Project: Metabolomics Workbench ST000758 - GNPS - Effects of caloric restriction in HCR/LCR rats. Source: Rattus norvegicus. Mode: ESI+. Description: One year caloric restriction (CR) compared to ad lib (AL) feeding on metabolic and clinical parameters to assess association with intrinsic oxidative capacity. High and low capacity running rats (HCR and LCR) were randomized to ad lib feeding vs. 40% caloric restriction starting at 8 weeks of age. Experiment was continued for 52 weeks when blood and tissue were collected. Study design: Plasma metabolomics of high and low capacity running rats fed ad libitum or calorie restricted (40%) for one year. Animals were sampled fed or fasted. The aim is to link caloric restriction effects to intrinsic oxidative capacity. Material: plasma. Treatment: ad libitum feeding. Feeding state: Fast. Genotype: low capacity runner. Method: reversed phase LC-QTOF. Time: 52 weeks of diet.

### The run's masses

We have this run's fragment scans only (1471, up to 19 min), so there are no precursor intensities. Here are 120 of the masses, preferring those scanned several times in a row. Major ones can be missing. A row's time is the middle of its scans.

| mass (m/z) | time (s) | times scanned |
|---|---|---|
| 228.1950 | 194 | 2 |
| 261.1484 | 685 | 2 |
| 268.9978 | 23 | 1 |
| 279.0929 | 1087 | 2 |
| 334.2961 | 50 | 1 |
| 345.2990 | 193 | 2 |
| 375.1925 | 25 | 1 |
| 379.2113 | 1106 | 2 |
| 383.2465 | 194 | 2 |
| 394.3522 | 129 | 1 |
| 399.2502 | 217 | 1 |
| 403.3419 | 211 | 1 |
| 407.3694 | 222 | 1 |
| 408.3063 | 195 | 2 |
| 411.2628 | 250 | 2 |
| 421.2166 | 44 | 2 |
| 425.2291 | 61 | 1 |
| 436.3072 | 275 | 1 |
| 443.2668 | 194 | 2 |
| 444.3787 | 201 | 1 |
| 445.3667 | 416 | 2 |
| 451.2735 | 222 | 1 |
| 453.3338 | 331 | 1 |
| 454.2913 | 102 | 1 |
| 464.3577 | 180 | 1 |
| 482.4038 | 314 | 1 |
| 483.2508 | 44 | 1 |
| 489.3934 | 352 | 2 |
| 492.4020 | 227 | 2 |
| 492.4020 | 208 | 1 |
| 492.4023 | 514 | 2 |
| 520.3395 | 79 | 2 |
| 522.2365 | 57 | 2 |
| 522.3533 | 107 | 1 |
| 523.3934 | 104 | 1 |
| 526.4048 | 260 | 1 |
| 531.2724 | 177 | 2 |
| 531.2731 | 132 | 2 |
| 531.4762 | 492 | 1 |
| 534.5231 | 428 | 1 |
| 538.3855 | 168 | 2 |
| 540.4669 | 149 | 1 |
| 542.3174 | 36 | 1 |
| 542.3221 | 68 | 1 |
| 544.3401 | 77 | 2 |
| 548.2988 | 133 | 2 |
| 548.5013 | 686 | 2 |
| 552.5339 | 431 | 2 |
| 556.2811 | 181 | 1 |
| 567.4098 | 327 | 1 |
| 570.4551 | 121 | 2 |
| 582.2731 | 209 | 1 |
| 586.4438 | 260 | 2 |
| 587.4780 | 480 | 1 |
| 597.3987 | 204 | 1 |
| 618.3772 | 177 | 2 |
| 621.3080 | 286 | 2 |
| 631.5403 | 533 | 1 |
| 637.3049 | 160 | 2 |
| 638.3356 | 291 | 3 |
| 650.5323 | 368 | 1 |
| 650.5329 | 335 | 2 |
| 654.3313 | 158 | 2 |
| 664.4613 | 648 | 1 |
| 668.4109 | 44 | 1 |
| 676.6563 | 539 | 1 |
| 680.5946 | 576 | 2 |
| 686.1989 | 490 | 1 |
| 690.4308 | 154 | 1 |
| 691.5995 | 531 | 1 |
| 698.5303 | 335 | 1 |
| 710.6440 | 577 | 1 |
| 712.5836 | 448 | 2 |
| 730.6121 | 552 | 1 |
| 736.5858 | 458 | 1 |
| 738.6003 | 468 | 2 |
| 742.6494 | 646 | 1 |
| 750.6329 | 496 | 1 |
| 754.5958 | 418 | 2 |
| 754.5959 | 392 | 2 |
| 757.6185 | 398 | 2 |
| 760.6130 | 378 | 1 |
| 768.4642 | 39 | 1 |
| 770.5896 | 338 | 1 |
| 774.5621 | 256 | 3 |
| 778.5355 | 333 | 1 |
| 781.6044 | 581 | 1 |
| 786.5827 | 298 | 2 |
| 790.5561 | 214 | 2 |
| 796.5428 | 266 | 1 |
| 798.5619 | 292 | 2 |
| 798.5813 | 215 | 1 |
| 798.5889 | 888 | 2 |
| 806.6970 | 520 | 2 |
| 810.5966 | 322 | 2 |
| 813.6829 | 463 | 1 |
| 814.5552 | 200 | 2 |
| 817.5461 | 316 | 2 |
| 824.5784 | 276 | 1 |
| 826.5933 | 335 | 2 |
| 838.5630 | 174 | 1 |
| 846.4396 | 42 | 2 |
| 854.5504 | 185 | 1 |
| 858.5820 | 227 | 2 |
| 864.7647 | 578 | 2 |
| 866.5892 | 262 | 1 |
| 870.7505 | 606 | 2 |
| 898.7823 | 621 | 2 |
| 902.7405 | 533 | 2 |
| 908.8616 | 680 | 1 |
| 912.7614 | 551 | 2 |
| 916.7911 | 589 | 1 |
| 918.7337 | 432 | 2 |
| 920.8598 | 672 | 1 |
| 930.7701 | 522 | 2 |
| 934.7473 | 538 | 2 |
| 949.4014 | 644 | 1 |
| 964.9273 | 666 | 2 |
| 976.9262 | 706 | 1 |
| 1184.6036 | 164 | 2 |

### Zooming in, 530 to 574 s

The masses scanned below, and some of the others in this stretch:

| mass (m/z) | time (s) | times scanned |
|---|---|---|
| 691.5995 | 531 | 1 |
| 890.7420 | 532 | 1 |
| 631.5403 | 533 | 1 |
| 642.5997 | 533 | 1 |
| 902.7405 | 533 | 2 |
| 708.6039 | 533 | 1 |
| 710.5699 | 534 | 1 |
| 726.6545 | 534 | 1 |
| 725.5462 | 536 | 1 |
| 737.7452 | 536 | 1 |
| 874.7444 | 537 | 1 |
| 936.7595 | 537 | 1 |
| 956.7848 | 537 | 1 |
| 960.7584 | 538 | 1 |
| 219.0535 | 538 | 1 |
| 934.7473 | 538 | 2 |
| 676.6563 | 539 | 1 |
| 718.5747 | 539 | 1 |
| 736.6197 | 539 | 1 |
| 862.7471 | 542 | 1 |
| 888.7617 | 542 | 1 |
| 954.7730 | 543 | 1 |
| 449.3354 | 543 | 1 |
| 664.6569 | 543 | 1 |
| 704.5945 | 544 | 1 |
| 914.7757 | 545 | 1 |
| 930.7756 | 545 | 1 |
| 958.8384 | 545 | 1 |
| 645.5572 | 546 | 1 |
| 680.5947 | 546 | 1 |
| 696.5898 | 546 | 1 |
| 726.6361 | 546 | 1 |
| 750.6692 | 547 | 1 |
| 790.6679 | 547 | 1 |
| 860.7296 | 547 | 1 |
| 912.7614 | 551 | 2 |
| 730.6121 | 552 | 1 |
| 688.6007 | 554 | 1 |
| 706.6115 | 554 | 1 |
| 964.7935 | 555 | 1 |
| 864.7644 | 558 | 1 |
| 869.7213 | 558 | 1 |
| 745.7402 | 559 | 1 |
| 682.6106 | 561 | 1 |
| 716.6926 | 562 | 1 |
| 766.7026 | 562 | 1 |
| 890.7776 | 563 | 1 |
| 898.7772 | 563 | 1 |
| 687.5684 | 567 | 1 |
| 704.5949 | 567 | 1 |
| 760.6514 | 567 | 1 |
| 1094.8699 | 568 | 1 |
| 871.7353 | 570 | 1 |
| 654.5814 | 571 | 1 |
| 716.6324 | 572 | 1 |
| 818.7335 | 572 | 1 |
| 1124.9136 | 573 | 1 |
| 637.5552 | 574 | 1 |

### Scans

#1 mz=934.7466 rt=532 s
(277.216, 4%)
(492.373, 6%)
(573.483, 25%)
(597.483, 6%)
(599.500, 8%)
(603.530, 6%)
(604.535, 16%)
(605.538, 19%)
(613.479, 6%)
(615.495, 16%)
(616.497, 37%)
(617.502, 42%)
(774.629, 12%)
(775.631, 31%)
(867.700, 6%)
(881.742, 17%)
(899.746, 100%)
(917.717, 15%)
Ion formula C57H101NNaO7+; adduct and structure open. Another ion of the same compound would help confirm this. Estimated probability 0.93.
Peak formulas, by exact mass: 573.483 = C35H66NaO4+; 604.535 = C38H70NO4+; 605.538 = C35H73O7+; 616.497 = C38H66NO5+; 774.629 = C47H84NO7+ (loss of C10H17Na); 867.700 = C53H96NaO7+ (loss of C4H5N); 917.717 = C57H98NaO7+ (loss of NH3)

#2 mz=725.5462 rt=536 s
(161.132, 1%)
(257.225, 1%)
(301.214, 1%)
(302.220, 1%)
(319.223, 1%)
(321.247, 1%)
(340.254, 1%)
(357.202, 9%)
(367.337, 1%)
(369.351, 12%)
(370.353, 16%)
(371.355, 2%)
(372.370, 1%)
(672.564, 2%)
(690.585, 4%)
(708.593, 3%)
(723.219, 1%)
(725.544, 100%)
Best ion formula, uncertain: C47H74NaO4+.

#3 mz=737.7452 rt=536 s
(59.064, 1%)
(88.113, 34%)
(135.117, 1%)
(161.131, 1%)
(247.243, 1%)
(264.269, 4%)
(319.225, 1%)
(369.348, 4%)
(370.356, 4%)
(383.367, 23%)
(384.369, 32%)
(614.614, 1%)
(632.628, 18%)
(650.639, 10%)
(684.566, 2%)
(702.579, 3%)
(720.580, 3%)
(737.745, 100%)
Ranked ion formulas (unconfirmed): C47H97N2O3+ 0.19.

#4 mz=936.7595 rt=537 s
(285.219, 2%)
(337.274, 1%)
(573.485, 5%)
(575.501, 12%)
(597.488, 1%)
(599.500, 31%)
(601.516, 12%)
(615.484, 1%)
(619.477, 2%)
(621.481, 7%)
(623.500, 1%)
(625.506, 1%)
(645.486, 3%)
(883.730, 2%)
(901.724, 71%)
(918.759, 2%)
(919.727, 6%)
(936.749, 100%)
Best ion formula, uncertain: C59H102NO7+.
Peak formulas, by exact mass: 573.485 = C37H65O4+; 575.501 = C37H67O4+; 599.500 = C39H67O4+; 601.516 = C39H69O4+; 901.724 = C59H97O6+ (loss of H2O + NH3)

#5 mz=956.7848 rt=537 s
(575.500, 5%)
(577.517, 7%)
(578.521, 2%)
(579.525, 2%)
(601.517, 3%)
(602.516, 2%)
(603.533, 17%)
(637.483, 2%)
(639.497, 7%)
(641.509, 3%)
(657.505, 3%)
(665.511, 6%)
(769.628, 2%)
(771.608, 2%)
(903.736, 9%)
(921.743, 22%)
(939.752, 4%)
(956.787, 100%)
Best ion formula, uncertain: C59H106NO8+.

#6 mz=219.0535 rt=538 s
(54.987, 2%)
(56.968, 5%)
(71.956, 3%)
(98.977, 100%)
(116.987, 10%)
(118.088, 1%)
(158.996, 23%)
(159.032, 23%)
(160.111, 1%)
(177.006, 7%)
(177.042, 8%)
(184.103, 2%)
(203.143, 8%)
Reads as metal adduct ion. Estimated probability 0.60.

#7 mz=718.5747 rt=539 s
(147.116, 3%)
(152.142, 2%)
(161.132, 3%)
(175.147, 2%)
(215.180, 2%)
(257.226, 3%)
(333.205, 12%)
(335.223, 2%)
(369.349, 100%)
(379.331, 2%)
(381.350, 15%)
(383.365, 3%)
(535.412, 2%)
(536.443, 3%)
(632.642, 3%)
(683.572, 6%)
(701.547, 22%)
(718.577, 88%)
C47H76NO4+; most likely C47H72O4 as [M+NH4]+. No structure assigned. Estimated probability 0.89. Likely class: Steroids and steroid derivatives. This scan alone may not settle the call.
Structure candidates for C47H72O4 [M+NH4]+, most likely first: CCCCC1CCC(c2ccc(OC(=O)CCC(=O)OC3CCC4(C)C(=CCC5C4CCC4(C)C(C(C)CCCC(C)C)CCC54)C3)cc2)CC1, p=12%; CC(C)CCCC(C)C1CCC2C3CC=C4CC(OC(=O)CCCC=CCC5C=CC(=O)C5=CC=CCCCCCO)CCC4(C)C3CCC12C (in silico), p=4%; not listed, p=84%
Peak formulas, by exact mass: 333.205 = C20H29O4+; 369.349 = C27H45+; 381.350 = C28H45+; 701.547 = C47H73O4+ (loss of NH3); 718.577 = precursor

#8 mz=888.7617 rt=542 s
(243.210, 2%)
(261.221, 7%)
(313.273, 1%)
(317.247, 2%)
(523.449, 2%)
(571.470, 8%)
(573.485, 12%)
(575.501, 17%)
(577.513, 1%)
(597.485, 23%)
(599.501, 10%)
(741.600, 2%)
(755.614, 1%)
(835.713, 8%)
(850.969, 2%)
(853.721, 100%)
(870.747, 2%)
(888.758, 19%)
Ion formula C55H102NO7+; adduct and structure open.

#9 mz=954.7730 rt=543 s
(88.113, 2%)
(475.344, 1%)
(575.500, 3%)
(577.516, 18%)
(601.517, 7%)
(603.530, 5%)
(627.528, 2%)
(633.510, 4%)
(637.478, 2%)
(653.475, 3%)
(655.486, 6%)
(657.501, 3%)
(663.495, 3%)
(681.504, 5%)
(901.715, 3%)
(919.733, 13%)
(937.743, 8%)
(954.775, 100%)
Best ion formula, uncertain: C57H105NNaO8+. Another ion of the same compound would help confirm this. Estimated probability 0.69.
Peak formulas, by exact mass: 88.113 = C5H14N+; 475.344 = C29H47O5+; 603.530 = C37H72NaO4+; 627.528 = C39H72NaO4+; 637.478 = C39H66NaO5+; 653.475 = C39H66NaO6+; 681.504 = C41H70NaO6+; 937.743 = C57H102NaO8+ (loss of NH3); 954.775 = precursor

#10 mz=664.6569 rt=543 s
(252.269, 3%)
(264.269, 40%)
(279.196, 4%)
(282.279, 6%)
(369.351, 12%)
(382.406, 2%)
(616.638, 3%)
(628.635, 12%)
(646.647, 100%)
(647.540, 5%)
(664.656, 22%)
Fragments are those of a ceramide. Mass fits Cer 18:1;O2/25:0, C43H85NO3, as [M+H]+.
Peak formulas, by exact mass: 264.269 = C18H34N+; 282.279 = C18H36NO+; 628.635 = C43H82NO+ (loss of 2 H2O); 646.647 = C43H84NO2+ (loss of H2O); 664.656 = precursor

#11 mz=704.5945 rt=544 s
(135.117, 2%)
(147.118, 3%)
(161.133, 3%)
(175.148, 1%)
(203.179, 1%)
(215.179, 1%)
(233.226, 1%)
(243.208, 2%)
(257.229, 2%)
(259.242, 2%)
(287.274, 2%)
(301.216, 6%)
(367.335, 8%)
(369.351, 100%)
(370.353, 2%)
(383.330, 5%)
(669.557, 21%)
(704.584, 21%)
Lipid CE 20:5;O (C47H74O3, [M+NH4]+); chains and positions are not fixed. Estimated probability 0.94.
Peak formulas, by exact mass: 301.216 = C20H29O2+; 367.335 = C27H43+; 369.351 = C27H45+; 383.330 = C27H43O+; 669.557 = C47H73O2+ (loss of H2O + NH3)

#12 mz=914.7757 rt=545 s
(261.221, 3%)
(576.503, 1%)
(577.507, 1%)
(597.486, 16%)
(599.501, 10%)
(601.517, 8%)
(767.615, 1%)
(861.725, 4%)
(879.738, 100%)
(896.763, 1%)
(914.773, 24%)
Best ion formula, uncertain: C57H104NO7+.
Peak formulas, by exact mass: 597.486 = C39H65O4+; 599.501 = C39H67O4+; 601.517 = C39H69O4+; 879.738 = C57H99O6+ (loss of H2O + NH3); 914.773 = precursor

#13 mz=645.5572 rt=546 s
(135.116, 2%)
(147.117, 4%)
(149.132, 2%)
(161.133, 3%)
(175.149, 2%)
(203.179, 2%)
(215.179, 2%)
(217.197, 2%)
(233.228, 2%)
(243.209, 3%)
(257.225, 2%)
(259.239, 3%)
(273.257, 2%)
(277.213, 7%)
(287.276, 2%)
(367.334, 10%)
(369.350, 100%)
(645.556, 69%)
Tentatively the lipid CE 18:4 (C45H72O2, [M+H]+). Estimated probability 0.60.
Peak formulas, by exact mass: 367.334 = C27H43+; 369.350 = C27H45+; 645.556 = precursor

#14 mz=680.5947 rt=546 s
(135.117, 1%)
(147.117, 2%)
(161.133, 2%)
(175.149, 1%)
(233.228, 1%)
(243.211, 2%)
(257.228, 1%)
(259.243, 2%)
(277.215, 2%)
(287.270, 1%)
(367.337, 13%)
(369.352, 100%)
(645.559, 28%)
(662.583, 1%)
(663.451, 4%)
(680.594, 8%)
C45H78NO3+; most likely C45H74O3 as [M+NH4]+. No structure assigned. Estimated probability 0.98. Likely class: Steroids and steroid derivatives.
Peak formulas, by exact mass: 367.337 = C27H43+; 369.352 = C27H45+; 645.559 = C45H73O2+ (loss of H2O + NH3); 680.594 = precursor

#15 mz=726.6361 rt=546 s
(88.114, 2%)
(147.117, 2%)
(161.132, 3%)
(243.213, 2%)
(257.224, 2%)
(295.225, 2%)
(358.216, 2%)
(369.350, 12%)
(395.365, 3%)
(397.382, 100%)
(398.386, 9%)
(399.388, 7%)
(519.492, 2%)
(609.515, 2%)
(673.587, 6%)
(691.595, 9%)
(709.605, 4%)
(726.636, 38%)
Best ion formula, uncertain: C47H84NO4+. Estimated probability 0.55.
Structure candidates for C47H80O4 [M+NH4]+, most likely first: CCCCCC=CC=CC(CCCCCCCC(=O)OC1CCC2(C)C(=CCC3C2CCC2(C)C(C(C)CCC(CC)C(C)C)CCC32)C1)OO (in silico), p=11%; not listed, p=89%
Peak formulas, by exact mass: 369.350 = C27H45+; 397.382 = C29H49+; 726.636 = precursor

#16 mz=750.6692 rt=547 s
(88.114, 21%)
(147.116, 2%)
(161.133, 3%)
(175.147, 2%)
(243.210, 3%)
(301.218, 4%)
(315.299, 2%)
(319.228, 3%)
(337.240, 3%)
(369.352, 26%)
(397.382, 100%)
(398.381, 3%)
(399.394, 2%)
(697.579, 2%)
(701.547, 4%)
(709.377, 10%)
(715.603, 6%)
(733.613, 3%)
C50H88NO3+; most likely C50H84O3 as [M+NH4]+. No structure assigned. Estimated probability 0.86.
Peak formulas, by exact mass: 301.218 = C20H29O2+; 369.352 = C27H45+; 397.382 = C29H49+

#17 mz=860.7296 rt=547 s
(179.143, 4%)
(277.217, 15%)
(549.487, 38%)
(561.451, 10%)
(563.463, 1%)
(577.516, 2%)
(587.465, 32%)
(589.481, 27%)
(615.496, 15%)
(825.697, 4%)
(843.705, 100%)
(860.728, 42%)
Best ion formula, uncertain: C53H98NO7+.
Peak formulas, by exact mass: 179.143 = C12H19O+; 277.217 = C18H29O2+; 549.487 = C35H65O4+; 561.451 = C35H61O5+; 587.465 = C37H63O5+; 589.481 = C37H65O5+; 615.496 = C39H67O5+; 843.705 = C53H95O7+ (loss of NH3); 860.728 = precursor

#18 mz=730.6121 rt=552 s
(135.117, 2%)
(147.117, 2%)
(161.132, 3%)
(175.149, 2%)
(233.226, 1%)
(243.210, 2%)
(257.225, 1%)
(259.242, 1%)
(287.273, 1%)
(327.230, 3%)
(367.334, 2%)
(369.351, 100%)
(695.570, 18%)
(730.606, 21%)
Probably CE 22:6;O, C49H76O3, as [M+NH4]+. Estimated probability 0.85.
Peak formulas, by exact mass: 369.351 = C27H45+; 730.606 = precursor

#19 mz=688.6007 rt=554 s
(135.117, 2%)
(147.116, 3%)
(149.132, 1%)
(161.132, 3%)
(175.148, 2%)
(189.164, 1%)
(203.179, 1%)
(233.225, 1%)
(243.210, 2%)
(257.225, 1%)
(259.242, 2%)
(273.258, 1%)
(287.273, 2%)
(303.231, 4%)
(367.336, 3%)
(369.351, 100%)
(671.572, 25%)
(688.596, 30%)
CE 20:5, C47H74O2, [M+NH4]+; cholesteryl ester by its class-specific fragments. Double-bond position and branching are not determined.
Peak formulas, by exact mass: 369.351 = C27H45+; 671.572 = C47H75O2+ (loss of NH3); 688.596 = precursor

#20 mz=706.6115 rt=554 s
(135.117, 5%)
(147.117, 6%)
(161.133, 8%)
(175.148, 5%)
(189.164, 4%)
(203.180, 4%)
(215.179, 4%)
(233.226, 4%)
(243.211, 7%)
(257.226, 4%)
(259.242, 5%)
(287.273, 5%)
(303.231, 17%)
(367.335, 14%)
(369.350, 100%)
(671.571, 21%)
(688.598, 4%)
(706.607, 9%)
Lipid CE 20:4;O (C47H76O3, [M+NH4]+); chains and positions are not fixed. Estimated probability 0.96.
Peak formulas, by exact mass: 135.117 = C10H15+; 147.117 = C11H15+; 161.133 = C12H17+; 175.148 = C13H19+; 233.226 = C17H29+; 243.211 = C18H27+; 257.226 = C19H29+; 259.242 = C19H31+; 287.273 = C21H35+; 303.231 = C20H31O2+; 367.335 = C27H43+; 369.350 = C27H45+; 688.598 = C47H78NO2+ (loss of H2O); 706.607 = precursor

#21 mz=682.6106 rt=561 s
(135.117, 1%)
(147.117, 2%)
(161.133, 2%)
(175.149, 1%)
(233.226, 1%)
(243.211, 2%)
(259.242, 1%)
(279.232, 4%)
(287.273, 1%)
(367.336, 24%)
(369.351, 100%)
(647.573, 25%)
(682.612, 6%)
Lipid CE 18:2;O (C45H76O3, [M+NH4]+); chains and positions are not fixed. Estimated probability 0.96.
Peak formulas, by exact mass: 367.336 = C27H43+; 369.351 = C27H45+; 647.573 = C45H75O2+ (loss of H2O + NH3); 682.612 = precursor

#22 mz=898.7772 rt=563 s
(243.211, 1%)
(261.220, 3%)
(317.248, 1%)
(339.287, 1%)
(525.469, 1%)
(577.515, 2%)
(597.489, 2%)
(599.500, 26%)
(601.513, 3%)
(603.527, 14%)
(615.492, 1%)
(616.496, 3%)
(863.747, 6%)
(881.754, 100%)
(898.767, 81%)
C57H104NO6+; most likely C57H100O6 as [M+NH4]+. No structure assigned. Estimated probability 0.86.
Peak formulas, by exact mass: 599.500 = C39H67O4+; 863.747 = C57H99O5+ (loss of H2O + NH3); 881.754 = C57H101O6+ (loss of NH3)

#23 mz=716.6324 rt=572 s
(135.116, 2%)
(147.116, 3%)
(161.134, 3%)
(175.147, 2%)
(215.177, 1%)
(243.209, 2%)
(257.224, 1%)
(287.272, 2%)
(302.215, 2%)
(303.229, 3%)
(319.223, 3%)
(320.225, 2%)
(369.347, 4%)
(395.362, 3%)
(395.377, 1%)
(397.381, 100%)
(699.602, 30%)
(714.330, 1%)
Best ion formula, uncertain: C49H82NO2+. Another ion of the same compound would help confirm this. Estimated probability 0.83.
Peak formulas, by exact mass: 397.381 = C29H49+

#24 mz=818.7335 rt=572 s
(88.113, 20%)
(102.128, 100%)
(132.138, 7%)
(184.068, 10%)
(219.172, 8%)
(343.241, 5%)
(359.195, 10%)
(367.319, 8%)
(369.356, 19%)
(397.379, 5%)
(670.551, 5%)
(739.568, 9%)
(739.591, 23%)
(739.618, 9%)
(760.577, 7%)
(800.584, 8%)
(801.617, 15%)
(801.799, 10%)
Fragments with one fitting formula: 132.138 C7H18NO+, 102.128 C6H16N+, 88.113 C5H14N+.

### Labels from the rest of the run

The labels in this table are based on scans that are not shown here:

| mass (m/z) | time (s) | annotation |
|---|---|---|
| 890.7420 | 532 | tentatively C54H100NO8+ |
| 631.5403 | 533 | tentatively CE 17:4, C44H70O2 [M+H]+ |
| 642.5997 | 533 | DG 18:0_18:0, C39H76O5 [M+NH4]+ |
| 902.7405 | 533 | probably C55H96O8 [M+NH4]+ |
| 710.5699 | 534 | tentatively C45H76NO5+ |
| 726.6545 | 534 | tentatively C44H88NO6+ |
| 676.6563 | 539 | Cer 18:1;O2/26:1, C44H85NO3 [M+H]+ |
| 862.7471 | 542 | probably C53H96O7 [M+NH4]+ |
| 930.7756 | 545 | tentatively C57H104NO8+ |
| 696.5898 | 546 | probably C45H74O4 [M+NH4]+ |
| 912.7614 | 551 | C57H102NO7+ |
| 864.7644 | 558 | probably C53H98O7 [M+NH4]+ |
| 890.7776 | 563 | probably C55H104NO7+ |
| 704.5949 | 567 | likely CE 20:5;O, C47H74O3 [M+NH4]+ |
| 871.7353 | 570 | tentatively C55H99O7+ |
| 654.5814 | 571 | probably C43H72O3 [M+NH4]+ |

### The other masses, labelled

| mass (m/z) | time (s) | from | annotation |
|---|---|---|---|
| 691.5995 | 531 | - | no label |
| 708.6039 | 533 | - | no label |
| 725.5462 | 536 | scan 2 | tentatively C47H74NaO4+ |
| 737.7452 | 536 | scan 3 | no label |
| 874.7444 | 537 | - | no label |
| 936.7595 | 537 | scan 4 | tentatively C59H102NO7+ |
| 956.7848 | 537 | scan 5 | tentatively C59H106NO8+ |
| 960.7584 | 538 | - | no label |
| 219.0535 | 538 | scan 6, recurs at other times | probably a metal adduct ion (perhaps background, or a peak's tail) |
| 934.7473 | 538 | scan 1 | probably C57H101NNaO7+ |
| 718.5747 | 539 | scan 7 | probably C47H72O4 [M+NH4]+ |
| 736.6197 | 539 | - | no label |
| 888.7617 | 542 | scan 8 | probably C55H102NO7+ |
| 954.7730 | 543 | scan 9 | tentatively C57H105NNaO8+ |
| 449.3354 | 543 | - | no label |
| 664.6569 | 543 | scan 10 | Cer 18:1;O2/25:0, C43H85NO3 [M+H]+ |
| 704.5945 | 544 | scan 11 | CE 20:5;O, C47H74O3 [M+NH4]+ |
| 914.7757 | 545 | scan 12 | tentatively C57H104NO7+ |
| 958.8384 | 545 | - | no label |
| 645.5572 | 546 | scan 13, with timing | tentatively CE 18:4, C45H72O2 [M+H]+, though it may just be [M+H-H2O]+ of the molecule that gives 680.5947 (C45H74O3) |
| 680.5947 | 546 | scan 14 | probably C45H74O3 [M+NH4]+ |
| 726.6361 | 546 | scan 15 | tentatively C47H84NO4+ |
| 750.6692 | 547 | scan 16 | probably C50H84O3 [M+NH4]+ |
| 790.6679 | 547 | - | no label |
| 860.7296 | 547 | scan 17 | tentatively C53H98NO7+ |
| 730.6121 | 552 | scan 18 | likely CE 22:6;O, C49H76O3 [M+NH4]+ |
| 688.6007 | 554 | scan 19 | CE 20:5, C47H74O2 [M+NH4]+ |
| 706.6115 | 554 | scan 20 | CE 20:4;O, C47H76O3 [M+NH4]+ |
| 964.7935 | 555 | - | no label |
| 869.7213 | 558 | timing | probably [M+Na]+ of the molecule that gives 864.7644 (C53H98O7) |
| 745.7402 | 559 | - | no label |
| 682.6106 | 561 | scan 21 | CE 18:2;O, C45H76O3 [M+NH4]+ |
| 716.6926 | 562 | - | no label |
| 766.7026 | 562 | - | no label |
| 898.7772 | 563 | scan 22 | probably C57H100O6 [M+NH4]+ |
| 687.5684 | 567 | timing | probably [M+H]+ of the molecule that gives 704.5949 (likely CE 20:5;O) |
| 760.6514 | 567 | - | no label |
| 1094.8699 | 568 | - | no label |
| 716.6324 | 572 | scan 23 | tentatively C49H82NO2+ |
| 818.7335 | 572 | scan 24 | no label |
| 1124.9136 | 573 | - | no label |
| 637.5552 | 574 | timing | probably [M+H]+ of the molecule that gives 654.5814 (C43H72O3) |

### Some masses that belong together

- At 558 s, 2 masses probably come from one molecule, C53H98O7: 864.7644 [M+NH4]+ and 869.7213 [M+Na]+.
- At 567 s, 2 masses probably come from one molecule, likely CE 20:5;O (C47H74O3): 704.5949 [M+NH4]+ and 687.5684 [M+H]+.
- At 571 s, 2 masses probably come from one molecule, C43H72O3: 654.5814 [M+NH4]+ and 637.5552 [M+H]+.